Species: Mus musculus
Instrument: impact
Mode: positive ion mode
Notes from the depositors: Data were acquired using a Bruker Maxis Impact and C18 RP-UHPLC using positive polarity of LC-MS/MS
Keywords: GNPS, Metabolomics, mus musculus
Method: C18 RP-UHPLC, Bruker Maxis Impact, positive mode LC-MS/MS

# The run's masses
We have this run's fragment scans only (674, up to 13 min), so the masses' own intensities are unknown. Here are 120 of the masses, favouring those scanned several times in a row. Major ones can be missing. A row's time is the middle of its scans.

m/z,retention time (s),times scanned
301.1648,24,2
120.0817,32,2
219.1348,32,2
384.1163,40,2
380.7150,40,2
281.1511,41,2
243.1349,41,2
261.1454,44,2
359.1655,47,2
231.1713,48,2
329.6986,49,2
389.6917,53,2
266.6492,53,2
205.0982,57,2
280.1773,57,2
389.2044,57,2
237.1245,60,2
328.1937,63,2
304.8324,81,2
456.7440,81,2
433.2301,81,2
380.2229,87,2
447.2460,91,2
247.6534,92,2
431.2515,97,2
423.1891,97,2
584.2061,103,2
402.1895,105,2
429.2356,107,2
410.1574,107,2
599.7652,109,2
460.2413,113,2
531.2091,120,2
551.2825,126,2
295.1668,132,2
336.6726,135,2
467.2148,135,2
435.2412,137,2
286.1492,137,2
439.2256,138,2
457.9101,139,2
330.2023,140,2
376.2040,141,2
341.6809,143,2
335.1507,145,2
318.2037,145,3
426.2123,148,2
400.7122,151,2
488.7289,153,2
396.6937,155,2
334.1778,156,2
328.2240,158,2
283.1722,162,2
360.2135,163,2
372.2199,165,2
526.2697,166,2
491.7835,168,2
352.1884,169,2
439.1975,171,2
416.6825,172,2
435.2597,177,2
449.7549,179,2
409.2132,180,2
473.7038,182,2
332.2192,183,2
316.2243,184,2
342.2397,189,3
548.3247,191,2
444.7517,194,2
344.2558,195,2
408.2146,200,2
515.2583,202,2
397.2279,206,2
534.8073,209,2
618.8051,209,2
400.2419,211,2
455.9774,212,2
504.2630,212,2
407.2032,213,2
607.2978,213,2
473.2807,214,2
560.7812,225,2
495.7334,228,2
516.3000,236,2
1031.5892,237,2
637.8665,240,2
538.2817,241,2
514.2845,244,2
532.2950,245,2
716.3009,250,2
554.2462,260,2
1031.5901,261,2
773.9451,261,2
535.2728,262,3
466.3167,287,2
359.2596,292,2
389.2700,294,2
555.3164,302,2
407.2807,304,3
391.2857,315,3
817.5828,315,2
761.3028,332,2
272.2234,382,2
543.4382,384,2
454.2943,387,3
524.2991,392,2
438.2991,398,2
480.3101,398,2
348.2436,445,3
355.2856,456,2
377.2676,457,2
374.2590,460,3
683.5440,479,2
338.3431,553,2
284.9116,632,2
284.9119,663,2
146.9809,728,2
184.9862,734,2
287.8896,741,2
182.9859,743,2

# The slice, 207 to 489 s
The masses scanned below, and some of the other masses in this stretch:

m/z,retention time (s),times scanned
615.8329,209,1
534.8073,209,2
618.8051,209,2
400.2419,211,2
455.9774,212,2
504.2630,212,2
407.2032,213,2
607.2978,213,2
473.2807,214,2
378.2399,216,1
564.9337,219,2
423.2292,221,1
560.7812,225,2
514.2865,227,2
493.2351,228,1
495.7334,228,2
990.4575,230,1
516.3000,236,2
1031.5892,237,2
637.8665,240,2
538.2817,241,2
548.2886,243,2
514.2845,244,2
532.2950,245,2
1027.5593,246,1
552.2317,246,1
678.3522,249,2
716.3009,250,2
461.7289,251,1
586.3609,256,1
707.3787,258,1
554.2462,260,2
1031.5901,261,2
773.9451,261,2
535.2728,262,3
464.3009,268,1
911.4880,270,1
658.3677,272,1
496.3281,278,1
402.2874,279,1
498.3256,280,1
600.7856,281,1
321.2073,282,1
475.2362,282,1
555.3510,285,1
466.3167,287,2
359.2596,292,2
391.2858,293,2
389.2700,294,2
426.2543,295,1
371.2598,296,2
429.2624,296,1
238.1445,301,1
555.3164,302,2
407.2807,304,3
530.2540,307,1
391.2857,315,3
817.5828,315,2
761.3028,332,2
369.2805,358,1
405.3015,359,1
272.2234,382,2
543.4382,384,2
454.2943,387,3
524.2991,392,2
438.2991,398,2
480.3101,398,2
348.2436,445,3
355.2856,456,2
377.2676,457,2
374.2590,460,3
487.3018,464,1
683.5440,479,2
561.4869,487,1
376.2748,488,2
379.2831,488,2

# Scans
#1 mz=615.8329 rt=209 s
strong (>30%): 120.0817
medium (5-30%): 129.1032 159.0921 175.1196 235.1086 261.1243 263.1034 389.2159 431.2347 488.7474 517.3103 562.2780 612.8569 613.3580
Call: Small ions: 159.0921 C10H11N2+. Possible markers: 159.0921 (tryptophan immonium). No confident formula. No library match.

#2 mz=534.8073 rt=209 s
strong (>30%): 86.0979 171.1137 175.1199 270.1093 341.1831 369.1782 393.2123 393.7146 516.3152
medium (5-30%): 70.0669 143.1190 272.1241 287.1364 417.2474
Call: Small ions: 143.1190 C7H15N2O+. No confident formula. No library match.

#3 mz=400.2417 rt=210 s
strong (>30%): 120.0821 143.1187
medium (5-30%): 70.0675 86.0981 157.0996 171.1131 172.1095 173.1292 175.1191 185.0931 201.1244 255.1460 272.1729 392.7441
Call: Small ions: 143.1187 C7H15N2O+. No confident formula. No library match.

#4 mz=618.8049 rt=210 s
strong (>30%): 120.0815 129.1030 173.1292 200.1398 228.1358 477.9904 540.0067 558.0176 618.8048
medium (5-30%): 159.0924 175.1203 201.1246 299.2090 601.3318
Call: Small ions: 159.0924 C10H11N2+. Possible markers: 159.0924 (tryptophan immonium). No confident formula. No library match.

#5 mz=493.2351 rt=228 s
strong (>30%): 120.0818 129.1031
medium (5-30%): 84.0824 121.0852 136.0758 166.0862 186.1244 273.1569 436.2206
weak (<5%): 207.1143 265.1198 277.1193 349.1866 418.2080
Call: No confident formula. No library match.

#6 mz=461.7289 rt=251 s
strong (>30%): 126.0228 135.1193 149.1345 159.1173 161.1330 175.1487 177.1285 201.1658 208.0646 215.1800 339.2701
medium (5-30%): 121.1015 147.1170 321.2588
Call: Small ions: 161.1330 C12H17+, 159.1173 C12H15+, 147.1170 C11H15+, 121.1015 C9H13+. No confident formula. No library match.

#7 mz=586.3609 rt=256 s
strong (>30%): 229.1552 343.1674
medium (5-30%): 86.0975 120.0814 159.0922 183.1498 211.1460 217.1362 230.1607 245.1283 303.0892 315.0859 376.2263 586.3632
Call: Ion C31H48N5O6+, likely [M+H]+ of C31H47N5O6; structure open. (p = 0.93).
Peaks: 86.0975 = C5H12N+; 159.0922 = C10H11N2+; 183.1498 = C10H19N2O+; 211.1460 = C11H19N2O2+; 229.1552 = C11H21N2O3+; 315.0859 = C15H13N3O5+•; 343.1674 = C19H23N2O4+; 586.3632 = precursor

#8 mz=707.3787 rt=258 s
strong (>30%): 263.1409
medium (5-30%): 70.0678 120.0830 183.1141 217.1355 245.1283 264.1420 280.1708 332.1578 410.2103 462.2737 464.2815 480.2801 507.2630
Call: Ion C37H51N6O8+, likely [M+H]+ of C37H50N6O8; structure open. (p = 0.96).
Structure candidates for C37H50N6O8 [M+H]+, most likely first: CCC(C)C(N)C(=O)NC(CO)C(=O)N1CCCC1C(=O)NC(Cc1ccccc1)C(=O)N1CCCC1C(=O)NC(Cc1ccccc1)C(=O)O (in silico) 17%; CC(C)CC(N)C(=O)NC(CO)C(=O)N1CCCC1C(=O)NC(Cc1ccccc1)C(=O)N1CCCC1C(=O)NC(Cc1ccccc1)C(=O)O (in silico) 5%; something else 78%
Peaks: 183.1141 = C9H15N2O2+; 217.1355 = C13H17N2O+; 263.1409 = C14H19N2O3+; 280.1708 = C19H22NO+; 332.1578 = C12H22N5O6+; 410.2103 = C23H28N3O4+; 462.2737 = C23H36N5O5+; 480.2801 = C30H34N5O+; 507.2630 = C28H35N4O5+

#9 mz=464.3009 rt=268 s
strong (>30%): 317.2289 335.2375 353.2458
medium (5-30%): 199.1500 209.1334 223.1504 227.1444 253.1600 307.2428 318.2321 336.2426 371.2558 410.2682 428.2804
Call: Ion C26H42NO6+, likely [M+H]+ of C26H41NO6; structure open. (p = 0.93).
Structure candidates for C26H41NO6 [M+H]+, most likely first: 7-oxo-glycodeoxycholate, CC(CCC(=O)NCC(=O)O)C1CCC2C3C(=O)CC4CC(O)CCC4(C)C3CC(O)C12C 49%; something else 51%
Peaks: 199.1500 = C15H19+; 209.1334 = C16H17+; 223.1504 = C17H19+; 227.1444 = C16H19O+; 253.1600 = C18H21O+; 307.2428 = C23H31+; 317.2289 = C24H29+; 335.2375 = C24H31O+; 410.2682 = C23H38O6+•; 428.2804 = C26H38NO4+ (loss of 2 H2O)

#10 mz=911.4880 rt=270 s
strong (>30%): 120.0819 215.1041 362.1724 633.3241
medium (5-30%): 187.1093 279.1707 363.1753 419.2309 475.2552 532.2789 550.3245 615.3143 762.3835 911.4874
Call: Ion C45H67N8O12+, likely [M+H]+ of C45H66N8O12; structure open. (p = 0.73).
Peaks: 187.1093 = C8H15N2O3+; 911.4874 = precursor

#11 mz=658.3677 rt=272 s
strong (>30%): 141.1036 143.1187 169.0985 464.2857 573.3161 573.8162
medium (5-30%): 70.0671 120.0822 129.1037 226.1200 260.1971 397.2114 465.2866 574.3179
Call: Small ions: 143.1187 C7H15N2O+, 141.1036 C7H13N2O+. No confident formula. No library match.

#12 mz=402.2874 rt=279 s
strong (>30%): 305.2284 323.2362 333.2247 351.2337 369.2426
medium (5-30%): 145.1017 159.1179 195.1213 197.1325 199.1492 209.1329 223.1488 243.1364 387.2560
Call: Ion formula probably C21H40NO6+. This scan alone may not settle the call. Some main peaks are unassigned, so the spectrum may be mixed.

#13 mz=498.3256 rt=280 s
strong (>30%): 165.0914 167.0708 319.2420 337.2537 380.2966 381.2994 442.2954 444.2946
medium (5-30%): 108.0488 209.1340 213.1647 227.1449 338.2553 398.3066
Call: [M+H]+ of C27H47NO5S; best candidate, uncertain: CC(CCC(=O)NCCS(C)=O)C1CCC2C3C(O)CC4CC(O)CCC4(C)C3CC(O)C12C. (p = 0.55).
Structure candidates for C27H47NO5S [M+H]+, most likely first: CC(CCC(=O)NCCS(C)=O)C1CCC2C3C(O)CC4CC(O)CCC4(C)C3CC(O)C12C 55%; something else 45%
Peaks: 108.0488 = C3H10NOS+; 165.0914 = C10H13O2+; 167.0708 = C9H11O3+; 209.1340 = C16H17+; 213.1647 = C16H21+; 227.1449 = C16H19O+; 319.2420 = C24H31+; 337.2537 = C24H33O+; 380.2966 = C26H38NO+; 398.3066 = C26H40NO2+; 444.2946 = C27H42NO2S+ (loss of 3 H2O)

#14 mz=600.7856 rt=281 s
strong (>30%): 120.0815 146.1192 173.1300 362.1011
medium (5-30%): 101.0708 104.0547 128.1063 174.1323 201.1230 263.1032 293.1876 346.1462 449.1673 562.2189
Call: Small ions: 146.1192 C7H16NO2+, 101.0708 C4H9N2O+. No confident formula. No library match.

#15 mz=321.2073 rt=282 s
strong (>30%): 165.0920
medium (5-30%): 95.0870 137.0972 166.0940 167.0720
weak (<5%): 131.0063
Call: [M+H]+ of C19H28O4; best candidate, uncertain: 5'-Carboxy-alpha-chromanol, Cc1c(C)c2c(c(C)c1O)CCC(C)(CCCC(C)C(=O)O)O2. (p = 0.62).
Structure candidates for C19H28O4 [M+H]+, most likely first: 5'-Carboxy-alpha-chromanol, Cc1c(C)c2c(c(C)c1O)CCC(C)(CCCC(C)C(=O)O)O2 62%; Cc1c(C)c2c(c(C)c1O)CCC(C)(CCC(=O)OC(C)C)O2 5%; something else 33%
Peaks: 95.0870 = C7H11+; 137.0972 = C9H13O+; 165.0920 = C10H13O2+; 167.0720 = C9H11O3+

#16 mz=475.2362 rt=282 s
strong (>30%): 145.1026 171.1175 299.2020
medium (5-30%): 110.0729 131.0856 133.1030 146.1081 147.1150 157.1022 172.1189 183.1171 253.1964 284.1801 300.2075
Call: Ion C26H35O8+, likely [M+H]+ of C26H34O8; structure open. (p = 0.91).
Peaks: 131.0856 = C10H11+; 145.1026 = C11H13+; 157.1022 = C12H13+; 171.1175 = C13H15+; 183.1171 = C14H15+; 253.1964 = C19H25+; 299.2020 = C20H27O2+

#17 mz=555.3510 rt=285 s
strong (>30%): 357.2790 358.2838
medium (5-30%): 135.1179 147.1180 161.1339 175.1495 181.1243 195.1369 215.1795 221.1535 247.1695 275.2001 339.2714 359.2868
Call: Ion C30H51O9+, likely [M+H]+ of C30H50O9; structure open. (p = 0.97).
Structure candidates for C30H50O9 [M+H]+, most likely first: CC(CCC(=O)O)C1CCC2C3CC(OC4OC(CO)C(O)C(O)C4O)C4CC(O)CCC4(C)C3CCC12C 15%; CC(CCC(=O)O)C1CCC2C3CCC4CC(OC5OC(CO)C(O)C(O)C5O)CCC4(C)C3CC(O)C12C 9%; chenodeoxycholic acid-3-O-glucoside, CC(CCC(=O)O)C1CCC2C3C(O)CC4CC(OC5OC(CO)C(O)C(O)C5O)CCC4(C)C3CCC12C 6%; something else 70%
Peaks: 135.1179 = C10H15+; 147.1180 = C11H15+; 161.1339 = C12H17+; 175.1495 = C13H19+; 181.1243 = C11H17O2+; 215.1795 = C16H23+; 247.1695 = C16H23O2+; 357.2790 = C24H37O2+

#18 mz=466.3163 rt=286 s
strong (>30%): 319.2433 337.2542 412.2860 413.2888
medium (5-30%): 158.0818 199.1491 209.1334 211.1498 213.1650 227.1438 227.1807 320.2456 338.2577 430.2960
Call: [M+H]+ of C26H43NO6, probably glycocholic acid, CC(CCC(=O)NCC(=O)O)C1CCC2C3C(O)CC4CC(O)CCC4(C)C3CC(O)C12C. (p = 0.88).
Structure candidates for C26H43NO6 [M+H]+, most likely first: glycocholic acid, CC(CCC(=O)NCC(=O)O)C1CCC2C3C(O)CC4CC(O)CCC4(C)C3CC(O)C12C 88%; something else 12%
Peaks: 158.0818 = C7H12NO3+ (piece *C(C)CCC(=O)NCC(=O)O); 199.1491 = C15H19+; 209.1334 = C16H17+; 211.1498 = C16H19+; 213.1650 = C16H21+; 227.1438 = C16H19O+; 227.1807 = C17H23+; 319.2433 = C24H31+; 337.2542 = C24H33O+; 412.2860 = C26H38NO3+ (loss of 3 H2O); 430.2960 = C26H40NO4+ (loss of 2 H2O)

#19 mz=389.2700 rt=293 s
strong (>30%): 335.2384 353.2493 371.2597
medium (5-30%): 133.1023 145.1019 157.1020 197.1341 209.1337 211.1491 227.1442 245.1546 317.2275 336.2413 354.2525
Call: [M+H-H2O]+ of C24H38O5, probably 7-Ketodeoxycholic acid, CC(CCC(=O)O)C1CCC2C3C(=O)CC4CC(O)CCC4(C)C3CC(O)C12C. (p = 0.74).
Structure candidates, most likely first: 7-Ketodeoxycholic acid, CC(CCC(=O)O)C1CCC2C3C(=O)CC4CC(O)CCC4(C)C3CC(O)C12C as [M+H-H2O]+ 74%; 9(11),(5beta)-Cholenic acid-3alpha-ol-12-one, CC(CCC(=O)O)C1CCC2C3CCC4CC(O)CCC4(C)C3=CC(=O)C12C as [M+H]+ 4%; something else 22%
Peaks: 133.1023 = C10H13+; 145.1019 = C11H13+; 157.1020 = C12H13+; 197.1341 = C15H17+; 209.1337 = C16H17+; 211.1491 = C16H19+; 227.1442 = C16H19O+; 245.1546 = C16H21O2+; 317.2275 = C24H29+; 335.2384 = C24H31O+ (loss of 3 H2O); 353.2493 = C24H33O2+ (loss of 2 H2O); 371.2597 = C24H35O3+ (loss of H2O)

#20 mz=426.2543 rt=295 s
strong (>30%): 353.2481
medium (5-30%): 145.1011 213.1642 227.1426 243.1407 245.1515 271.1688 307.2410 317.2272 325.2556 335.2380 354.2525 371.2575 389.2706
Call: Small ions: 145.1011 C11H13+. No confident formula. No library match.

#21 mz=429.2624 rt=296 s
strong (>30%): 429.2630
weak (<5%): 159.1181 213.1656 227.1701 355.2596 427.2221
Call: Ion formula probably C24H38NaO5+.

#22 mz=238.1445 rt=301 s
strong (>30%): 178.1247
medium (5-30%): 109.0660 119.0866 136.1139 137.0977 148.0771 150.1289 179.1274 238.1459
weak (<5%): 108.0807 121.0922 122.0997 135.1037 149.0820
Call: The ion is C13H20NO3+. This scan alone may not settle the call. Some main peaks are unassigned, so the spectrum may be mixed.

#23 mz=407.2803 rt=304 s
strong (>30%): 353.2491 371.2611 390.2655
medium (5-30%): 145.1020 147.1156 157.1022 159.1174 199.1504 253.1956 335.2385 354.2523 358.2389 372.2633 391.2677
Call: Ion C24H39O5+, likely [M+H]+ of C24H38O5; structure open. (p = 0.70).
Peaks: 145.1020 = C11H13+; 157.1022 = C12H13+; 159.1174 = C12H15+; 335.2385 = C24H31O+; 353.2491 = C24H33O2+ (loss of 3 H2O); 371.2611 = C24H35O3+ (loss of 2 H2O)

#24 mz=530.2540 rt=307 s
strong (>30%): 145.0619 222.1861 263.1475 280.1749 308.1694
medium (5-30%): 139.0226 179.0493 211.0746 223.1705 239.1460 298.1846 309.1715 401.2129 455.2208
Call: Neutral losses: C2H5NO2 to 455.2208, C5H7NO3 to 401.2129. No confident formula. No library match.

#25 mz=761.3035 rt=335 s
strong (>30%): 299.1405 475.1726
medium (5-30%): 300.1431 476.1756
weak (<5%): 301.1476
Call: Tentatively Bilirubin glucuronide, C=CC1=C(C)C(=Cc2[nH]c(Cc3[nH]c(C=C4NC(=O)C(C)=C4C=C)c(C)c3CCC(=O)O)c(CCC(=O)OC3OC(C(=O)O)C(O)C(O)C3O)c2C)NC1=O or a related isomer (C39H44N4O12, [M+H]+). (p = 0.53). Likely class: Tetrapyrroles and derivatives.
Structure candidates for C39H44N4O12 [M+H]+, most likely first: Bilirubin glucuronide, C=CC1=C(C)C(=Cc2[nH]c(Cc3[nH]c(C=C4NC(=O)C(C)=C4C=C)c(C)c3CCC(=O)O)c(CCC(=O)OC3OC(C(=O)O)C(O)C(O)C3O)c2C)NC1=O 23%; mono(glucosyluronic acid)bilirubin, C=CC1=C(C)C(=Cc2[nH]c(Cc3[nH]c(C=C4NC(=O)C(C)=C4C=C)c(C)c3CCC(=O)OC3OC(C(=O)O)C(O)C(O)C3O)c(CCC(=O)O)c2C)NC1=O 21%; C=CC1=C(C)C(=Cc2[nH]c(Cc3[nH]c(C=C4NC(=O)C(C)=C4C=C)c(C)c3CCC(=O)O)c(CCC(=O)OC3C(O)C(O)OC(C(=O)O)C3O)c2C)NC1=O 3%; C=CC1=C(C)C(=Cc2[nH]c(Cc3[nH]c(C=C4NC(=O)C(C)=C4C=C)c(C)c3CCC(=O)O)c(CCC(=O)OC3C(O)OC(C(=O)O)C(O)C3O)c2C)NC1=O 3%; something else 50%
Peaks: 299.1405 = C17H19N2O3+; 475.1726 = C23H27N2O9+

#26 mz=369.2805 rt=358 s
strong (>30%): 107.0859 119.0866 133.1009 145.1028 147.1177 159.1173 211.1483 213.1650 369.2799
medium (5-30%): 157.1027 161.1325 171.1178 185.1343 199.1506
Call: Ion C25H37O2+, likely [M+H-2H2O]+ of C25H40O4; structure open. (p = 0.82).
Peaks: 107.0859 = C8H11+; 119.0866 = C9H11+; 145.1028 = C11H13+; 147.1177 = C11H15+; 157.1027 = C12H13+; 159.1173 = C12H15+; 161.1325 = C12H17+; 171.1178 = C13H15+; 185.1343 = C14H17+; 211.1483 = C16H19+; 213.1650 = C16H21+; 369.2799 = precursor

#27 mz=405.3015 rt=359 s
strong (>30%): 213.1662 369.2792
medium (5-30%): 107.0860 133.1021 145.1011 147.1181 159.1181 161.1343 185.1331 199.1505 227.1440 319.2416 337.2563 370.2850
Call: Comes out with scan 26, and together they fit one molecule, C25H40O4, as [M+H-2H2O]+ there and [M+H]+ here. So this ion is probably C25H41O4+.
Structure candidates for C25H40O4 [M+H]+, most likely first: COC(=O)CCC(C)C1CCC2C3C(=O)CC4CC(O)CCC4(C)C3CCC12C 24%; COC(=O)CCC(C)C1CCC2C3CC(=O)C4CC(O)CCC4(C)C3CCC12C 8%; something else 68%
Peaks: 107.0860 = C8H11+; 133.1021 = C10H13+; 145.1011 = C11H13+; 147.1181 = C11H15+; 159.1181 = C12H15+; 161.1343 = C12H17+; 185.1331 = C14H17+; 369.2792 = C25H37O2+ (loss of 2 H2O)

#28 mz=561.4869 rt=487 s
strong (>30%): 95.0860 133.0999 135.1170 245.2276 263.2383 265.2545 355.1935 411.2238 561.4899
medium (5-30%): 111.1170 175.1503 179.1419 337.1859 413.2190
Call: The ion is C36H65O4+. This scan alone may not settle the call.

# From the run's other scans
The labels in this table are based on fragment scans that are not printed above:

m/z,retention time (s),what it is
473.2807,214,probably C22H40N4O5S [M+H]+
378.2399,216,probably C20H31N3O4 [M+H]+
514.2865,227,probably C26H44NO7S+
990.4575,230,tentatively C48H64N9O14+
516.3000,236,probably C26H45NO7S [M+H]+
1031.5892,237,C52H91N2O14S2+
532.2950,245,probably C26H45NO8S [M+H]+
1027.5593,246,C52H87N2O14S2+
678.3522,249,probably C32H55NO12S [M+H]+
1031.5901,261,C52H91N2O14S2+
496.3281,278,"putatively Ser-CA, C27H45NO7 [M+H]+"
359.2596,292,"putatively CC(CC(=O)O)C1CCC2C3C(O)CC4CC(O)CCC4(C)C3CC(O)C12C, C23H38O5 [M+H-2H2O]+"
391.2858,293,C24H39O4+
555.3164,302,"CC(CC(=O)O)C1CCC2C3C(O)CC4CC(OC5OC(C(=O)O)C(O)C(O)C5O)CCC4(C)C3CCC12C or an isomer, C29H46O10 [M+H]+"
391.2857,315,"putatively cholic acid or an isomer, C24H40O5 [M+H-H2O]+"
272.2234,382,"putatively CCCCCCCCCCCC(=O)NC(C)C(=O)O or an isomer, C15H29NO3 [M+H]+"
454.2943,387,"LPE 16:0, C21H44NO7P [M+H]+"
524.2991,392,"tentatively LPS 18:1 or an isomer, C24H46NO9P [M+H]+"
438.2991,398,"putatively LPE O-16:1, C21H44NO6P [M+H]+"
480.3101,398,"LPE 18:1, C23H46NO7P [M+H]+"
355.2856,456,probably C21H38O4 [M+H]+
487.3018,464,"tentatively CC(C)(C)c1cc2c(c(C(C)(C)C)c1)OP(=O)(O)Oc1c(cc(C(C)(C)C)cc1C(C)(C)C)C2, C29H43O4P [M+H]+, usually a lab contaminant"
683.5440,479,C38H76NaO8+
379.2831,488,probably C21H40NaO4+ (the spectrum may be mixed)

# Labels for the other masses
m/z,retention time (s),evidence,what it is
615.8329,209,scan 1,unlabelled
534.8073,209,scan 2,unlabelled
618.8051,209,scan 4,unlabelled
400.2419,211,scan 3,unlabelled
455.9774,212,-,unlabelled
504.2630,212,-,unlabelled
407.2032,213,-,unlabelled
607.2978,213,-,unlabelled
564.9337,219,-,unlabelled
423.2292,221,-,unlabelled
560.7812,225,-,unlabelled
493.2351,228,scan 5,unlabelled
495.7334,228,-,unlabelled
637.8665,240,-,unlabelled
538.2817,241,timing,probably [M+Na]+ of the molecule that gives 516.3000 (C26H45NO7S)
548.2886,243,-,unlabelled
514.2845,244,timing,probably [M+H-H2O]+ of the molecule that gives 532.2950 (C26H45NO8S)
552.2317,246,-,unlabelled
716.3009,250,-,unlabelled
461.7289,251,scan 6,unlabelled
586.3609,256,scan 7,probably C31H47N5O6 [M+H]+
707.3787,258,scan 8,probably C37H50N6O8 [M+H]+
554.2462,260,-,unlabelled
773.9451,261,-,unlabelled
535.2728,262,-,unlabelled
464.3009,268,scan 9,probably C26H41NO6 [M+H]+
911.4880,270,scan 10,probably C45H66N8O12 [M+H]+
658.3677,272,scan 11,unlabelled
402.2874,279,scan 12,tentatively C21H40NO6+ (the spectrum may be mixed)
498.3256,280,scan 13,"tentatively CC(CCC(=O)NCCS(C)=O)C1CCC2C3C(O)CC4CC(O)CCC4(C)C3CC(O)C12C, C27H47NO5S [M+H]+"
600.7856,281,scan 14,unlabelled
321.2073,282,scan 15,"tentatively 5'-Carboxy-alpha-chromanol, C19H28O4 [M+H]+"
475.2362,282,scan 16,probably C26H34O8 [M+H]+
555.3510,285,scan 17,probably C30H50O9 [M+H]+
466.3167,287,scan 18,"likely glycocholic acid, C26H43NO6 [M+H]+"
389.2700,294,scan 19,"likely 7-Ketodeoxycholic acid, C24H38O5 [M+H-H2O]+"
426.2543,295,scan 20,unlabelled
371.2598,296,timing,probably [M+H-2H2O]+ of the molecule that gives 389.2700 (likely 7-Ketodeoxycholic acid)
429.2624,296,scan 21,tentatively C24H38NaO5+
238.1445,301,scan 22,probably C13H20NO3+ (the spectrum may be mixed)
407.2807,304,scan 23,probably C24H38O5 [M+H]+
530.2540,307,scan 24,unlabelled
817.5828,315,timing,probably [2M+H]+ of the molecule that gives 391.2857 (putatively cholic acid or an isomer)
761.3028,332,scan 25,"tentatively Bilirubin glucuronide or an isomer, C39H44N4O12 [M+H]+"
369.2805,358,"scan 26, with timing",probably [M+H-2H2O]+ of the molecule that gives 405.3015 (C25H40O4)
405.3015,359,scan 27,probably C25H40O4 [M+H]+
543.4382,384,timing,probably [2M+H]+ of the molecule that gives 272.2234 (putatively CCCCCCCCCCCC(=O)NC(C)C(=O)O or an isomer)
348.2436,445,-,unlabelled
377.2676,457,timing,probably [M+Na]+ of the molecule that gives 355.2856 (C21H38O4)
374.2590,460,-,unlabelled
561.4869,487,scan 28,probably C36H65O4+
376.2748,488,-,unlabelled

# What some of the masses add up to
- At 236 s, 2 masses probably come from one molecule, C26H45NO7S: 516.3000 [M+H]+ and 538.2817 [M+Na]+.
- At 245 s, 2 masses probably come from one molecule, C26H45NO8S: 532.2950 [M+H]+ and 514.2845 [M+H-H2O]+.
- At 294 s, 2 masses probably come from one molecule, likely 7-Ketodeoxycholic acid (C24H38O5): 389.2700 [M+H-H2O]+ and 371.2598 [M+H-2H2O]+.
- At 315 s, 2 masses probably come from one molecule, putatively cholic acid or an isomer (C24H40O5): 391.2857 [M+H-H2O]+ and 817.5828 [2M+H]+.
- At 359 s, 2 masses probably come from one molecule, C25H40O4: 405.3015 [M+H]+ and 369.2805 [M+H-2H2O]+.
- At 382 s, 2 masses probably come from one molecule, putatively CCCCCCCCCCCC(=O)NC(C)C(=O)O or an isomer (C15H29NO3): 272.2234 [M+H]+ and 543.4382 [2M+H]+.
- At 456 s, 2 masses probably come from one molecule, C21H38O4: 355.2856 [M+H]+ and 377.2676 [M+Na]+.